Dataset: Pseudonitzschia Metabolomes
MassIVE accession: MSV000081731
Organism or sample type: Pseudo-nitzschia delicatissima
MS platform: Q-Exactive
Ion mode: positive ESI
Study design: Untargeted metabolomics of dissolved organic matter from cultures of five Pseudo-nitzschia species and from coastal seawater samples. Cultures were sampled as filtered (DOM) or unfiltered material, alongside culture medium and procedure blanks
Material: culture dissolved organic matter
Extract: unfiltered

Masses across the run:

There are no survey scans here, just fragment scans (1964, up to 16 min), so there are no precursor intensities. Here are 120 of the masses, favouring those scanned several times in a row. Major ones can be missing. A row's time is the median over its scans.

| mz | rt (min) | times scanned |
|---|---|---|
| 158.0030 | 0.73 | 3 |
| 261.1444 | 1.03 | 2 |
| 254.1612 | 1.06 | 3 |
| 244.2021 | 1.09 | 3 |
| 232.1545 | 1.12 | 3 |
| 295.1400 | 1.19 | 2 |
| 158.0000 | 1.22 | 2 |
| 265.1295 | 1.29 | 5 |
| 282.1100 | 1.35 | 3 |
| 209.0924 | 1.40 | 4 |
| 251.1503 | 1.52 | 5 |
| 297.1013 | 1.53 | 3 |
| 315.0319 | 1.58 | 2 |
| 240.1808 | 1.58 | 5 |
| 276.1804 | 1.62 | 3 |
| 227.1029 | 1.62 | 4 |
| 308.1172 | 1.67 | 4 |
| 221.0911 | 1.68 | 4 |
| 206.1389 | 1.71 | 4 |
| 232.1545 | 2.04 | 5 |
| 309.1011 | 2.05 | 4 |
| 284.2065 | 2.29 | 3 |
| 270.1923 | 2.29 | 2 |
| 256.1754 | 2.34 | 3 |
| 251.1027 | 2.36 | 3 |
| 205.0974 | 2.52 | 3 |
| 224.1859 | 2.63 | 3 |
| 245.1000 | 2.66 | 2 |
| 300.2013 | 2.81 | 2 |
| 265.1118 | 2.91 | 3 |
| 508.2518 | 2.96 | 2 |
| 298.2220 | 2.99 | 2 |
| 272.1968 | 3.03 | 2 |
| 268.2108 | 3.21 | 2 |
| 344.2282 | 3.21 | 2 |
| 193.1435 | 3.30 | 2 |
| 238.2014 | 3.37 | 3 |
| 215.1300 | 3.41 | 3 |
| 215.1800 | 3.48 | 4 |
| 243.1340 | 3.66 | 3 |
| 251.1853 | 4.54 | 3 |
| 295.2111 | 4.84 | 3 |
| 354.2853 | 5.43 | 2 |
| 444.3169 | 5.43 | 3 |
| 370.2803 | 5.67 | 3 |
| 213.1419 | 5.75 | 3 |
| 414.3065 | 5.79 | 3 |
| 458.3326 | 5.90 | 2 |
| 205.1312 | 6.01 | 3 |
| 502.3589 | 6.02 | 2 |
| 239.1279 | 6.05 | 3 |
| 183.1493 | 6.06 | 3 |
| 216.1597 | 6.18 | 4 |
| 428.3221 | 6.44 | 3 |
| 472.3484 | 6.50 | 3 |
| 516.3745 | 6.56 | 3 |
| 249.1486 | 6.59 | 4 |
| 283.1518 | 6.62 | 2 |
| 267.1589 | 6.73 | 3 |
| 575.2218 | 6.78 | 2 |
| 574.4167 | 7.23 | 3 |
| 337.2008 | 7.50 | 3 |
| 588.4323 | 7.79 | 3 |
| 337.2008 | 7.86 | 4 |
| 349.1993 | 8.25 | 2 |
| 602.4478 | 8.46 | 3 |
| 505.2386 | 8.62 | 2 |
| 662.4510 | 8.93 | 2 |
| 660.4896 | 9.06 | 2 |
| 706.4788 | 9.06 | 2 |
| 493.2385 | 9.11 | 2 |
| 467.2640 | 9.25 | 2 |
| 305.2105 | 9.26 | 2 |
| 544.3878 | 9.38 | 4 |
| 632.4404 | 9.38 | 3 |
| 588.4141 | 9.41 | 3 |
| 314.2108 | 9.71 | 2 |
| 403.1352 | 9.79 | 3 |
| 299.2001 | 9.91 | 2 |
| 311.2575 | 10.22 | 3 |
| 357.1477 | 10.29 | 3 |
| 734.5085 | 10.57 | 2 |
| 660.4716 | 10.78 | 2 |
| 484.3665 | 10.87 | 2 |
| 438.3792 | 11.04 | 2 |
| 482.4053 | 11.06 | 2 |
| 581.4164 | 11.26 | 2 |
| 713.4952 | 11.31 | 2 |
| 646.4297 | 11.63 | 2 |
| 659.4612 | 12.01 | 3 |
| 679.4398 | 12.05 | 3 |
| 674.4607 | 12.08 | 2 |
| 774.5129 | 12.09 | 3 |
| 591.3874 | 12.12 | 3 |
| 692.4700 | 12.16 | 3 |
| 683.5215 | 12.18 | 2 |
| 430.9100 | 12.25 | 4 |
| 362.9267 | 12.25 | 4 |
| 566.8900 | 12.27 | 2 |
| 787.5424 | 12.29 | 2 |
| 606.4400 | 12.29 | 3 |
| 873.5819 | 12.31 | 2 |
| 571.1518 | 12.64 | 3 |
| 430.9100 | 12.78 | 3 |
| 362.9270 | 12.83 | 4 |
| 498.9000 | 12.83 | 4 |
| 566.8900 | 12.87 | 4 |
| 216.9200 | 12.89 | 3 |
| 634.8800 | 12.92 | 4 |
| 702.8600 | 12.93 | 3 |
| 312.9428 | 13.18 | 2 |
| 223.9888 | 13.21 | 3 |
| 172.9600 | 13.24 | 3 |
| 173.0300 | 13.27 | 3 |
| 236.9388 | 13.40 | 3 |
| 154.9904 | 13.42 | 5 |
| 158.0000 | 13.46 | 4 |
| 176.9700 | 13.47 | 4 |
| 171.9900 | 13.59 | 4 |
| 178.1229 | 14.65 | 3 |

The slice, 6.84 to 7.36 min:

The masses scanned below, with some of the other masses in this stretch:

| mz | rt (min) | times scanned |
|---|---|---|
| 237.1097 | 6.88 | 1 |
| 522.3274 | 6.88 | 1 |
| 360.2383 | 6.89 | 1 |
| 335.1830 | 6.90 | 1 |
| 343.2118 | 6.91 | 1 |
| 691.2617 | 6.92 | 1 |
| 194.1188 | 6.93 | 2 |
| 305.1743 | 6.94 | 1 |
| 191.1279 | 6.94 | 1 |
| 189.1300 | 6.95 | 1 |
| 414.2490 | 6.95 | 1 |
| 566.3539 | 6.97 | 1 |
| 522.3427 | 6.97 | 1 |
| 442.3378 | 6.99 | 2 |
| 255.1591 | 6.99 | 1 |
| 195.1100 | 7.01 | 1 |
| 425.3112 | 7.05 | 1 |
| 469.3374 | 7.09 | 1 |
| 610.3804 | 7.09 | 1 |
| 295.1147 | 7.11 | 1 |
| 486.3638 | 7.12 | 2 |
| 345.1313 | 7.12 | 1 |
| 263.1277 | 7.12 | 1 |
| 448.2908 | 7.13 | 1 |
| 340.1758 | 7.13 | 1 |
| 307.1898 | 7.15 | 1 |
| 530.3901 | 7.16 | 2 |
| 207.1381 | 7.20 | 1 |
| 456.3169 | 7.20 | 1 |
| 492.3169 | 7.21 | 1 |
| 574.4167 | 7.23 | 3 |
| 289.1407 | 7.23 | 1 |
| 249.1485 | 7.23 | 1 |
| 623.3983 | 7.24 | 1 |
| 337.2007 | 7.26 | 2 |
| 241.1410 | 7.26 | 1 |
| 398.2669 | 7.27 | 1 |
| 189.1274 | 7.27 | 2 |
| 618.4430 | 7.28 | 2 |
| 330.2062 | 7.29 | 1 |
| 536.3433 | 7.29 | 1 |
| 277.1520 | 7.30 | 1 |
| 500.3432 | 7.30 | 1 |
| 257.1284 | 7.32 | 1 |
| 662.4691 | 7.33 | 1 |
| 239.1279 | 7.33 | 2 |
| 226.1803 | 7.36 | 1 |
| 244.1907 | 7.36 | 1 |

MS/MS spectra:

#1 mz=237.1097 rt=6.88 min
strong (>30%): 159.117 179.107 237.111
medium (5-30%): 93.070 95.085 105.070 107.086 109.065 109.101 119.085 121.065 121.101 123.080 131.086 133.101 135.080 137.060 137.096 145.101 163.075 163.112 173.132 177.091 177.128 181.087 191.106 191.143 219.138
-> Ion formula probably C11H18NaO4+. Estimated probability 0.59.
Assigned peaks: 93.070: C7H9+; 95.085: C7H11+; 105.070: C8H9+; 107.086: C8H11+; 109.065: C7H9O+; 109.101: C8H13+; 119.085: C9H11+; 121.065: C8H9O+; 121.101: C9H13+; 123.080: C8H11O+; 131.086: C10H11+; 133.101: C10H13+; 135.080: C9H11O+; 137.060: C8H9O2+; 137.096: C9H13O+; 145.101: C11H13+; 163.075: C10H11O2+; 163.112: C11H15O+; 177.091: C11H13O2+; 179.107: C11H15O2+; 181.087: C10H13O3+; 237.111: C11H18NaO4+ (precursor)

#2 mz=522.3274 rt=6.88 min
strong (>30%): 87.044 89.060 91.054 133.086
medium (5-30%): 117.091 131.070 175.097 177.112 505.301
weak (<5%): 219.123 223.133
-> [M+NH4]+ of C25H44O10, probably OCCOCCOCCOCCOCCOCCOCCOCCOCCOCc1ccccc1. Estimated probability 0.74.
Assigned peaks: 87.044: C4H7O2+; 89.060: C4H9O2+ (piece *CCOCCO); 91.054: C7H7+ benzyl/tropylium; 117.091: C6H13O2+; 131.070: C6H11O3+; 133.086: C6H13O3+ (piece *CCOCCOCCO); 175.097: C8H15O4+; 177.112: C8H17O4+ (piece *CCOCCOCCOCCO); 219.123: C10H19O5+; 223.133: C13H19O3+ (piece *CCOCCOCCOCc1ccccc1); 505.301: C25H45O10+ loss of NH3
Ranked candidates for C25H44O10 [M+NH4]+: OCCOCCOCCOCCOCCOCCOCCOCCOCCOCc1ccccc1 0.74; not listed 0.26

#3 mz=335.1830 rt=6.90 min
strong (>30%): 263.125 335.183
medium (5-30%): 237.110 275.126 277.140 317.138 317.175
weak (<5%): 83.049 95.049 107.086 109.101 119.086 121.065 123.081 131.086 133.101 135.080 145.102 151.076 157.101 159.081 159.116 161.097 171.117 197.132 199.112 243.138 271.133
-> Ion formula probably C17H28NaO5+. Estimated probability 0.87.
Assigned peaks: 83.049: C5H7O+; 95.049: C6H7O+; 107.086: C8H11+; 109.101: C8H13+; 119.086: C9H11+; 121.065: C8H9O+; 123.081: C8H11O+; 131.086: C10H11+; 133.101: C10H13+; 135.080: C9H11O+; 145.102: C11H13+; 151.076: C9H11O2+; 157.101: C12H13+; 159.081: C11H11O+; 159.116: C12H15+; 161.097: C11H13O+; 171.117: C13H15+; 197.132: C15H17+; 199.112: C14H15O+; 237.110: C11H18NaO4+ loss of C6H10O; 243.138: C16H19O2+; 263.125: C13H20NaO4+ loss of C4H8O; 275.126: C14H20NaO4+ loss of C3H8O; 277.140: C14H22NaO4+ loss of C3H6O; 335.183: C17H28NaO5+ (precursor)
Ranked candidates for C17H28O5 [M+Na]+: Arteether, CCOC1OC2OC3(C)CCC4C(C)CCC(C1C)C24OO3 0.34; COC1OC2OC3(C)CCC4C(C)CCC(C)(C1C)C24OO3 0.07; not listed 0.59

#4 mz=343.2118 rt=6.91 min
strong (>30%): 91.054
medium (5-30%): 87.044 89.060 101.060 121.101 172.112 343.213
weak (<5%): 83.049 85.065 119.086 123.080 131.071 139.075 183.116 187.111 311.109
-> Ion formula probably C18H31O6+. Estimated probability 0.51.
Assigned peaks: 83.049: C5H7O+; 85.065: C5H9O+; 87.044: C4H7O2+; 89.060: C4H9O2+; 91.054: C7H7+; 101.060: C5H9O2+; 119.086: C9H11+; 121.101: C9H13+; 123.080: C8H11O+; 131.071: C6H11O3+; 139.075: C8H11O2+; 183.116: C14H15+; 343.213: C18H31O6+ (precursor)

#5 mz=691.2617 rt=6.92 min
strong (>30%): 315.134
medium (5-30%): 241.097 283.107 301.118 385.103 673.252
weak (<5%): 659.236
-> Ion formula probably C35H39N4O11+. Estimated probability 0.67.
Assigned peaks: 241.097: C14H13N2O2+; 283.107: C16H15N2O3+; 301.118: C16H17N2O4+; 315.134: C17H19N2O4+; 385.103: C19H17N2O7+; 659.236: C34H35N4O10+ loss of CH4O; 673.252: C35H37N4O10+ loss of H2O

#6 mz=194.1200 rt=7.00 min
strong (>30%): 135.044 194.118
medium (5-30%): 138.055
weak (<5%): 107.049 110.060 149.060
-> C11H16NO2+; most likely C11H15NO2 as [M+H]+. No structure assigned. Estimated probability 0.86.
Assigned peaks: 107.049: C7H7O+ loss of C4H9NO; 110.060: C6H8NO+ loss of C5H8O; 135.044: C8H7O2+ loss of C3H9N; 138.055: C7H8NO2+ loss of C4H8; 149.060: C9H9O2+ loss of C2H7N; 194.118: C11H16NO2+ (precursor)
Ranked candidates for C11H15NO2 [M+H]+: Isobutamben, CC(C)COC(=O)c1ccc(N)cc1 0.10; not listed 0.90

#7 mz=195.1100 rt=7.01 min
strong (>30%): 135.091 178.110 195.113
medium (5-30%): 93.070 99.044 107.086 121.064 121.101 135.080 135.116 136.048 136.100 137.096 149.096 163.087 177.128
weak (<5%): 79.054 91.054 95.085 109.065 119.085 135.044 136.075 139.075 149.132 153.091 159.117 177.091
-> C10H15N2O2+; most likely C10H14N2O2 as [M+H]+. No structure assigned. Estimated probability 0.83.
Assigned peaks: 79.054: C6H7+; 91.054: C7H7+; 93.070: C7H9+; 95.085: C7H11+; 99.044: C5H7O2+ loss of C5H8N2; 107.086: C8H11+ loss of C2H4N2O2; 109.065: C7H9O+ loss of C3H6N2O; 119.085: C9H11+ loss of CH4N2O2; 121.064: C8H9O+ loss of C2H6N2O; 121.101: C9H13+ loss of CH2N2O2; 135.044: C8H7O2+ loss of C2H8N2; 135.080: C9H11O+ loss of CH4N2O; 135.091: C8H11N2+ loss of C2H4O2; 136.075: C8H10NO+ loss of C2H5NO; 136.100: C8H12N2+•; 137.096: C9H13O+ loss of CH2N2O; 139.075: C8H11O2+ loss of C2H4N2; 153.091: C9H13O2+ loss of CH2N2; 163.087: C9H11N2O+ loss of CH4O; 178.110: C10H14N2O+•; 195.113: C10H15N2O2+ (precursor)

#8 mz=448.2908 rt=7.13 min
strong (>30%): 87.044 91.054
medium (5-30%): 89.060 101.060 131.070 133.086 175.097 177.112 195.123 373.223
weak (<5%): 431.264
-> C22H42NO8+; most likely C22H38O8 as [M+NH4]+. No structure assigned. Estimated probability 0.90.
Assigned peaks: 87.044: C4H7O2+; 89.060: C4H9O2+; 91.054: C7H7+; 101.060: C5H9O2+; 131.070: C6H11O3+; 133.086: C6H13O3+; 175.097: C8H15O4+; 177.112: C8H17O4+; 195.123: C8H19O5+; 373.223: C19H33O7+ loss of C3H9NO; 431.264: C22H39O8+ loss of NH3
Ranked candidates for C22H38O8 [M+NH4]+: OCCOCCOCCOCCOCCOCCOCCCOCc1ccccc1 0.11; not listed 0.89

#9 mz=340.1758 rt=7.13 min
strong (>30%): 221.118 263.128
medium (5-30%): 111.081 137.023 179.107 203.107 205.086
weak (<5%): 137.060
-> C17H26NO6+; most likely C17H22O6 as [M+NH4]+. No structure assigned. Estimated probability 0.99.
Assigned peaks: 111.081: C7H11O+; 137.023: C7H5O3+; 137.060: C8H9O2+; 179.107: C11H15O2+; 203.107: C13H15O2+; 205.086: C12H13O3+; 221.118: C13H17O3+; 263.128: C15H19O4+ loss of C2H7NO2

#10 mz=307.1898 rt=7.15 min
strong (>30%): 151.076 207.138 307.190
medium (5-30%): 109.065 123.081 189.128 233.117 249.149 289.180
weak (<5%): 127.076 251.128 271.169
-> Composition C18H27O4+; not identified further. Estimated probability 1.00.
Assigned peaks: 109.065: C7H9O+; 123.081: C8H11O+; 127.076: C7H11O2+; 151.076: C9H11O2+; 189.128: C13H17O+; 207.138: C13H19O2+; 233.117: C14H17O3+ loss of C4H10O; 249.149: C15H21O3+ loss of C3H6O; 251.128: C14H19O4+ loss of C4H8; 271.169: C18H23O2+ loss of 2 H2O; 289.180: C18H25O3+ loss of H2O; 307.190: C18H27O4+ (precursor)

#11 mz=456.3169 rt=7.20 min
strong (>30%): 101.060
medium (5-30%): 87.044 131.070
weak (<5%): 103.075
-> C21H46NO9+; most likely C21H42O9 as [M+NH4]+. No structure assigned. Estimated probability 0.84.
Assigned peaks: 87.044: C4H7O2+; 101.060: C5H9O2+; 103.075: C5H11O2+; 131.070: C6H11O3+

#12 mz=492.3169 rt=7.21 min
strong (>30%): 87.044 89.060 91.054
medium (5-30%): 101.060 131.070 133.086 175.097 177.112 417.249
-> C24H46NO9+; most likely C24H42O9 as [M+NH4]+. No structure assigned. Estimated probability 0.91.
Assigned peaks: 87.044: C4H7O2+; 89.060: C4H9O2+; 91.054: C7H7+; 101.060: C5H9O2+; 131.070: C6H11O3+; 133.086: C6H13O3+; 175.097: C8H15O4+; 177.112: C8H17O4+; 417.249: C21H37O8+ loss of C3H9NO

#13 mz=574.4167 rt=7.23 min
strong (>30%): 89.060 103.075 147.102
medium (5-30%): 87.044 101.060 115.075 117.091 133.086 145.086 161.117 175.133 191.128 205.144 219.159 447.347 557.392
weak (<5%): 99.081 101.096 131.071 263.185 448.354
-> C27H60NO11+; most likely C27H56O11 as [M+NH4]+. No structure assigned. Estimated probability 0.97.
Assigned peaks: 87.044: C4H7O2+; 89.060: C4H9O2+; 99.081: C6H11O+; 101.060: C5H9O2+; 101.096: C6H13O+; 103.075: C5H11O2+; 115.075: C6H11O2+; 117.091: C6H13O2+; 131.071: C6H11O3+; 133.086: C6H13O3+; 145.086: C7H13O3+; 147.102: C7H15O3+; 161.117: C8H17O3+; 175.133: C9H19O3+; 191.128: C9H19O4+; 205.144: C10H21O4+; 219.159: C11H23O4+; 263.185: C13H27O5+; 557.392: C27H57O11+ loss of NH3

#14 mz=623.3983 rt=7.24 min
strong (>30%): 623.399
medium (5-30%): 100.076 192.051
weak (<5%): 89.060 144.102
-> Ion formula probably C29H60NaO12+. Another ion of the same compound would help confirm this.

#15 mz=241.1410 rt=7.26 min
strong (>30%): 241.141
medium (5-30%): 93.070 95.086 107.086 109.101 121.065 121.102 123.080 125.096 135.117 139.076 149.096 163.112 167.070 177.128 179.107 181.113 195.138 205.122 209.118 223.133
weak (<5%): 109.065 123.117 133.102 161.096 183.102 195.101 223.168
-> Tentative formulas, best first: C11H22NaO4+, score 0.11. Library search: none.

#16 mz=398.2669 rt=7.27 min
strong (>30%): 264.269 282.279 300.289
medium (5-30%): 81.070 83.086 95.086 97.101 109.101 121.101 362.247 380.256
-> Probably SPBP 18:0;O3, C18H40NO6P, as [M+H]+. Estimated probability 0.86.
Assigned peaks: 81.070: C6H9+; 83.086: C6H11+; 95.086: C7H11+; 97.101: C7H13+; 109.101: C8H13+; 121.101: C9H13+; 300.289: C18H38NO2+ loss of H3PO4; 362.247: C18H37NO4P+ loss of 2 H2O; 380.256: C18H39NO5P+ loss of H2O

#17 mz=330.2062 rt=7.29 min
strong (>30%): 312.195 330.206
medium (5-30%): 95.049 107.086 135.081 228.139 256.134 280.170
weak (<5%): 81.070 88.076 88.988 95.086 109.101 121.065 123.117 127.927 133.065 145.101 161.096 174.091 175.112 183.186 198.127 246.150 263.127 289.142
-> [M+H]+ of C20H27NO3, probably Trilostane, CC12CCC3C(CCC45OC4C(O)=C(C#N)CC35C)C1CCC2O. Estimated probability 0.77.
Assigned peaks: 81.070: C6H9+; 88.076: C4H10NO+; 95.049: C6H7O+; 95.086: C7H11+; 107.086: C8H11+; 109.101: C8H13+; 121.065: C8H9O+; 123.117: C9H15+; 133.065: C9H9O+; 135.081: C9H11O+; 145.101: C11H13+; 161.096: C11H13O+; 174.091: C11H12NO+; 175.112: C12H15O+; 198.127: C14H16N+; 228.139: C15H18NO+; 256.134: C16H18NO2+ loss of C4H10O; 280.170: C19H22NO+; 312.195: C20H26NO2+ loss of H2O; 330.206: C20H28NO3+ (precursor)
Ranked candidates: Trilostane, CC12CCC3C(CCC45OC4C(O)=C(C#N)CC35C)C1CCC2O as [M+H]+ 0.77; 1,10-bis(furan-3-yl)-3,7-dimethyldeca-3,7-dien-5-one, CC(=CC(=O)CC(C)=CCCc1ccoc1)CCc1ccoc1 as [M+NH4]+ 0.05; not listed 0.18

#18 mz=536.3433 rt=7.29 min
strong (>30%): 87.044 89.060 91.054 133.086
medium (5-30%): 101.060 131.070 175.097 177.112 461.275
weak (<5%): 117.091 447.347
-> C26H50NO10+; most likely C26H46O10 as [M+NH4]+. No structure assigned. Estimated probability 0.95.
Assigned peaks: 87.044: C4H7O2+; 89.060: C4H9O2+; 91.054: C7H7+; 101.060: C5H9O2+; 117.091: C6H13O2+; 131.070: C6H11O3+; 133.086: C6H13O3+; 175.097: C8H15O4+; 177.112: C8H17O4+; 461.275: C23H41O9+ loss of C3H9NO
Ranked candidates for C26H46O10 [M+NH4]+: OCCOCCOCCOCCOCCOCCOCCOCCOCCCOCc1ccccc1 0.21; OCCOCCOCCOCCOCCOCCOCCOCCOCCOCCc1ccccc1 0.05; COCCOCCOCCOCCOCCOCCOCCOCCOCCOCc1ccccc1 0.03; not listed 0.71

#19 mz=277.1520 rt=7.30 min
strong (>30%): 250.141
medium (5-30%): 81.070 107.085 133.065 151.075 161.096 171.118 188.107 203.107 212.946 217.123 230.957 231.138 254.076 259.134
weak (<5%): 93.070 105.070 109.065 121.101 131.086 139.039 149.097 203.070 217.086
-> Precursor loses HCN to 250.141. By mass alone: 107.085 C8H11+, 81.070 C6H9+. No formula scored well. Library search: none.

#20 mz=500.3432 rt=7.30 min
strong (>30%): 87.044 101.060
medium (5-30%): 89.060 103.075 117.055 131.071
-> Composition C23H50NO10+; not identified further. May be an in-source fragment. Estimated probability 0.98.
Assigned peaks: 87.044: C4H7O2+; 89.060: C4H9O2+; 101.060: C5H9O2+; 103.075: C5H11O2+; 117.055: C5H9O3+; 131.071: C6H11O3+

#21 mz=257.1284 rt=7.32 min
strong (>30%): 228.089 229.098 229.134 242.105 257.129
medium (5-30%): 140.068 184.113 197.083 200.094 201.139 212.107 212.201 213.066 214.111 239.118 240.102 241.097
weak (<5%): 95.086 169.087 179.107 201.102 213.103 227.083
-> Composition C15H17N2O2+; not identified further. Estimated probability 1.00.
Assigned peaks: 95.086: C7H11+; 179.107: C11H15O2+ loss of C4H2N2; 184.113: C13H14N+ loss of C2H3NO2; 197.083: C13H11NO+•; 200.094: C12H12N2O+•; 201.102: C12H13N2O+ loss of C3H4O; 201.139: C13H17N2+ loss of C2O2; 212.107: C14H14NO+ loss of CH3NO; 213.066: C12H9N2O2+ loss of C3H8; 213.103: C13H13N2O+ loss of C2H4O; 227.083: C13H11N2O2+ loss of C2H6; 228.089: C13H12N2O2+•; 229.098: C13H13N2O2+ loss of C2H4; 229.134: C14H17N2O+ loss of CO; 239.118: C15H15N2O+ loss of H2O; 240.102: C15H14NO2+ loss of NH3; 241.097: C14H13N2O2+ loss of CH4; 242.105: C14H14N2O2+•; 257.129: C15H17N2O2+ (precursor)

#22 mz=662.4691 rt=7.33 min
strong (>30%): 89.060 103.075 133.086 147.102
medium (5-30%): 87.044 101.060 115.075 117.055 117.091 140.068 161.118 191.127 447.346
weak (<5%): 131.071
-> C31H68NO13+; most likely C31H64O13 as [M+NH4]+. No structure assigned. Estimated probability 0.82.
Assigned peaks: 87.044: C4H7O2+; 89.060: C4H9O2+; 101.060: C5H9O2+; 103.075: C5H11O2+; 115.075: C6H11O2+; 117.055: C5H9O3+; 117.091: C6H13O2+; 131.071: C6H11O3+; 133.086: C6H13O3+; 147.102: C7H15O3+; 161.118: C8H17O3+; 191.127: C9H19O4+

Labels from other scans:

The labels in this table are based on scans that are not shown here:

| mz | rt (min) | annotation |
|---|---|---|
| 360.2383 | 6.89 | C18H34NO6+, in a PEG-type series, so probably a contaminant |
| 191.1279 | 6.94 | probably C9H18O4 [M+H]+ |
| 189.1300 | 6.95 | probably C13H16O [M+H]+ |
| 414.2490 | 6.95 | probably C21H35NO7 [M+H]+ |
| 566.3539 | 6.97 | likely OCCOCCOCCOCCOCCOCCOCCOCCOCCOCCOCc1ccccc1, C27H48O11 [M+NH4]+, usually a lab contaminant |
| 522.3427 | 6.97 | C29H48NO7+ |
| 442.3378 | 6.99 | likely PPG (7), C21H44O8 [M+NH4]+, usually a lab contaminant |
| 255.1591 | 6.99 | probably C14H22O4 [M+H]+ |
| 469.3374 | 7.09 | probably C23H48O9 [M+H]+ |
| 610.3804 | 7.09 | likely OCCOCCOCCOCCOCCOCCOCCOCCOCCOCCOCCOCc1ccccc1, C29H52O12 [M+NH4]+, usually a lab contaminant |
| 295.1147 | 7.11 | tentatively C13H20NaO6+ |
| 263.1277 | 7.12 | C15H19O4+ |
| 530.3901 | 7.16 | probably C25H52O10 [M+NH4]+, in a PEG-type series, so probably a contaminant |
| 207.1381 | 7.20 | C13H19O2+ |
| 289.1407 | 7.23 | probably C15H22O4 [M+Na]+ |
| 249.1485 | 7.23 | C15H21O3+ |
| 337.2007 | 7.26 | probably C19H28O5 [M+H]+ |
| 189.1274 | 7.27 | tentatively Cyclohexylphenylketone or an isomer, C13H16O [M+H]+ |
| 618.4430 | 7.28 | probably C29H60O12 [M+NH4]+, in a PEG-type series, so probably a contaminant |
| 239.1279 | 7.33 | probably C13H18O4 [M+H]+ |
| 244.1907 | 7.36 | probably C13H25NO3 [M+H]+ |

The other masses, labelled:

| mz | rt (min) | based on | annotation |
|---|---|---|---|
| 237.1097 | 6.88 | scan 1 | tentatively C11H18NaO4+ |
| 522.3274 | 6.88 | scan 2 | likely OCCOCCOCCOCCOCCOCCOCCOCCOCCOCc1ccccc1, C25H44O10 [M+NH4]+, usually a lab contaminant |
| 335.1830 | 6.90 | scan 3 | tentatively C17H28NaO5+ |
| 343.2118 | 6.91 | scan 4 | tentatively C18H31O6+ |
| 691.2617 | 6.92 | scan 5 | tentatively C35H39N4O11+ |
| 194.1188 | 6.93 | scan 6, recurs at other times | probably C11H15NO2 [M+H]+ (perhaps background, or a peak's tail) |
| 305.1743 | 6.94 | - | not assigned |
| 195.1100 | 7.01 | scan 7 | probably C10H14N2O2 [M+H]+ |
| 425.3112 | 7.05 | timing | probably [M+H]+ of the molecule that gives 442.3378 (likely PPG (7)), usually a lab contaminant |
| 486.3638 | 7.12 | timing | probably [M+NH4]+ of the molecule that gives 469.3374 (C23H48O9) |
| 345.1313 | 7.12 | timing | probably [M+Na]+ of the molecule that gives 340.1758 (C17H22O6) |
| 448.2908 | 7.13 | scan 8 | probably C22H38O8 [M+NH4]+, in a PEG-type series, so probably a contaminant |
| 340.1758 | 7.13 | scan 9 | probably C17H22O6 [M+NH4]+ |
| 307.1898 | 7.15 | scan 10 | C18H27O4+ |
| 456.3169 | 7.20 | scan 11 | probably C21H42O9 [M+NH4]+ |
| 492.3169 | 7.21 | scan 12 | probably C24H42O9 [M+NH4]+, in a PEG-type series, so probably a contaminant |
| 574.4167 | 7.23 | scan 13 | probably C27H56O11 [M+NH4]+, in a PEG-type series, so probably a contaminant |
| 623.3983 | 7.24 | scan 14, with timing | probably [M+Na]+ of the molecule that gives 618.4430 (C29H60O12), in a PEG-type series, so probably a contaminant |
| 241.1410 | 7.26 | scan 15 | not assigned |
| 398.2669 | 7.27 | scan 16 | likely SPBP 18:0;O3, C18H40NO6P [M+H]+ |
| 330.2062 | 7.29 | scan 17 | likely Trilostane, C20H27NO3 [M+H]+ |
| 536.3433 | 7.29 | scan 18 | probably C26H46O10 [M+NH4]+, in a PEG-type series, so probably a contaminant |
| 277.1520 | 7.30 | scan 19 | not assigned |
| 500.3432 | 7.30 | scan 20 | C23H50NO10+ |
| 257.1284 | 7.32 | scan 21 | C15H17N2O2+ |
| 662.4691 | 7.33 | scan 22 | probably C31H64O13 [M+NH4]+, in a PEG-type series, so probably a contaminant |
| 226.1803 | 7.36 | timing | probably [M+H-H2O]+ of the molecule that gives 244.1907 (C13H25NO3) |

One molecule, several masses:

- At 6.99 min, 2 masses probably come from one molecule, likely PPG (7) (C21H44O8), usually a lab contaminant: 442.3378 [M+NH4]+ and 425.3112 [M+H]+.
- At 7.09 min, 2 masses probably come from one molecule, C23H48O9: 469.3374 [M+H]+ and 486.3638 [M+NH4]+.
- At 7.13 min, 2 masses probably come from one molecule, C17H22O6: 340.1758 [M+NH4]+ and 345.1313 [M+Na]+.
- At 7.28 min, 2 masses probably come from one molecule, C29H60O12, in a PEG-type series, so probably a contaminant: 618.4430 [M+NH4]+ and 623.3983 [M+Na]+.
- At 7.36 min, 2 masses probably come from one molecule, C13H25NO3: 244.1907 [M+H]+ and 226.1803 [M+H-H2O]+.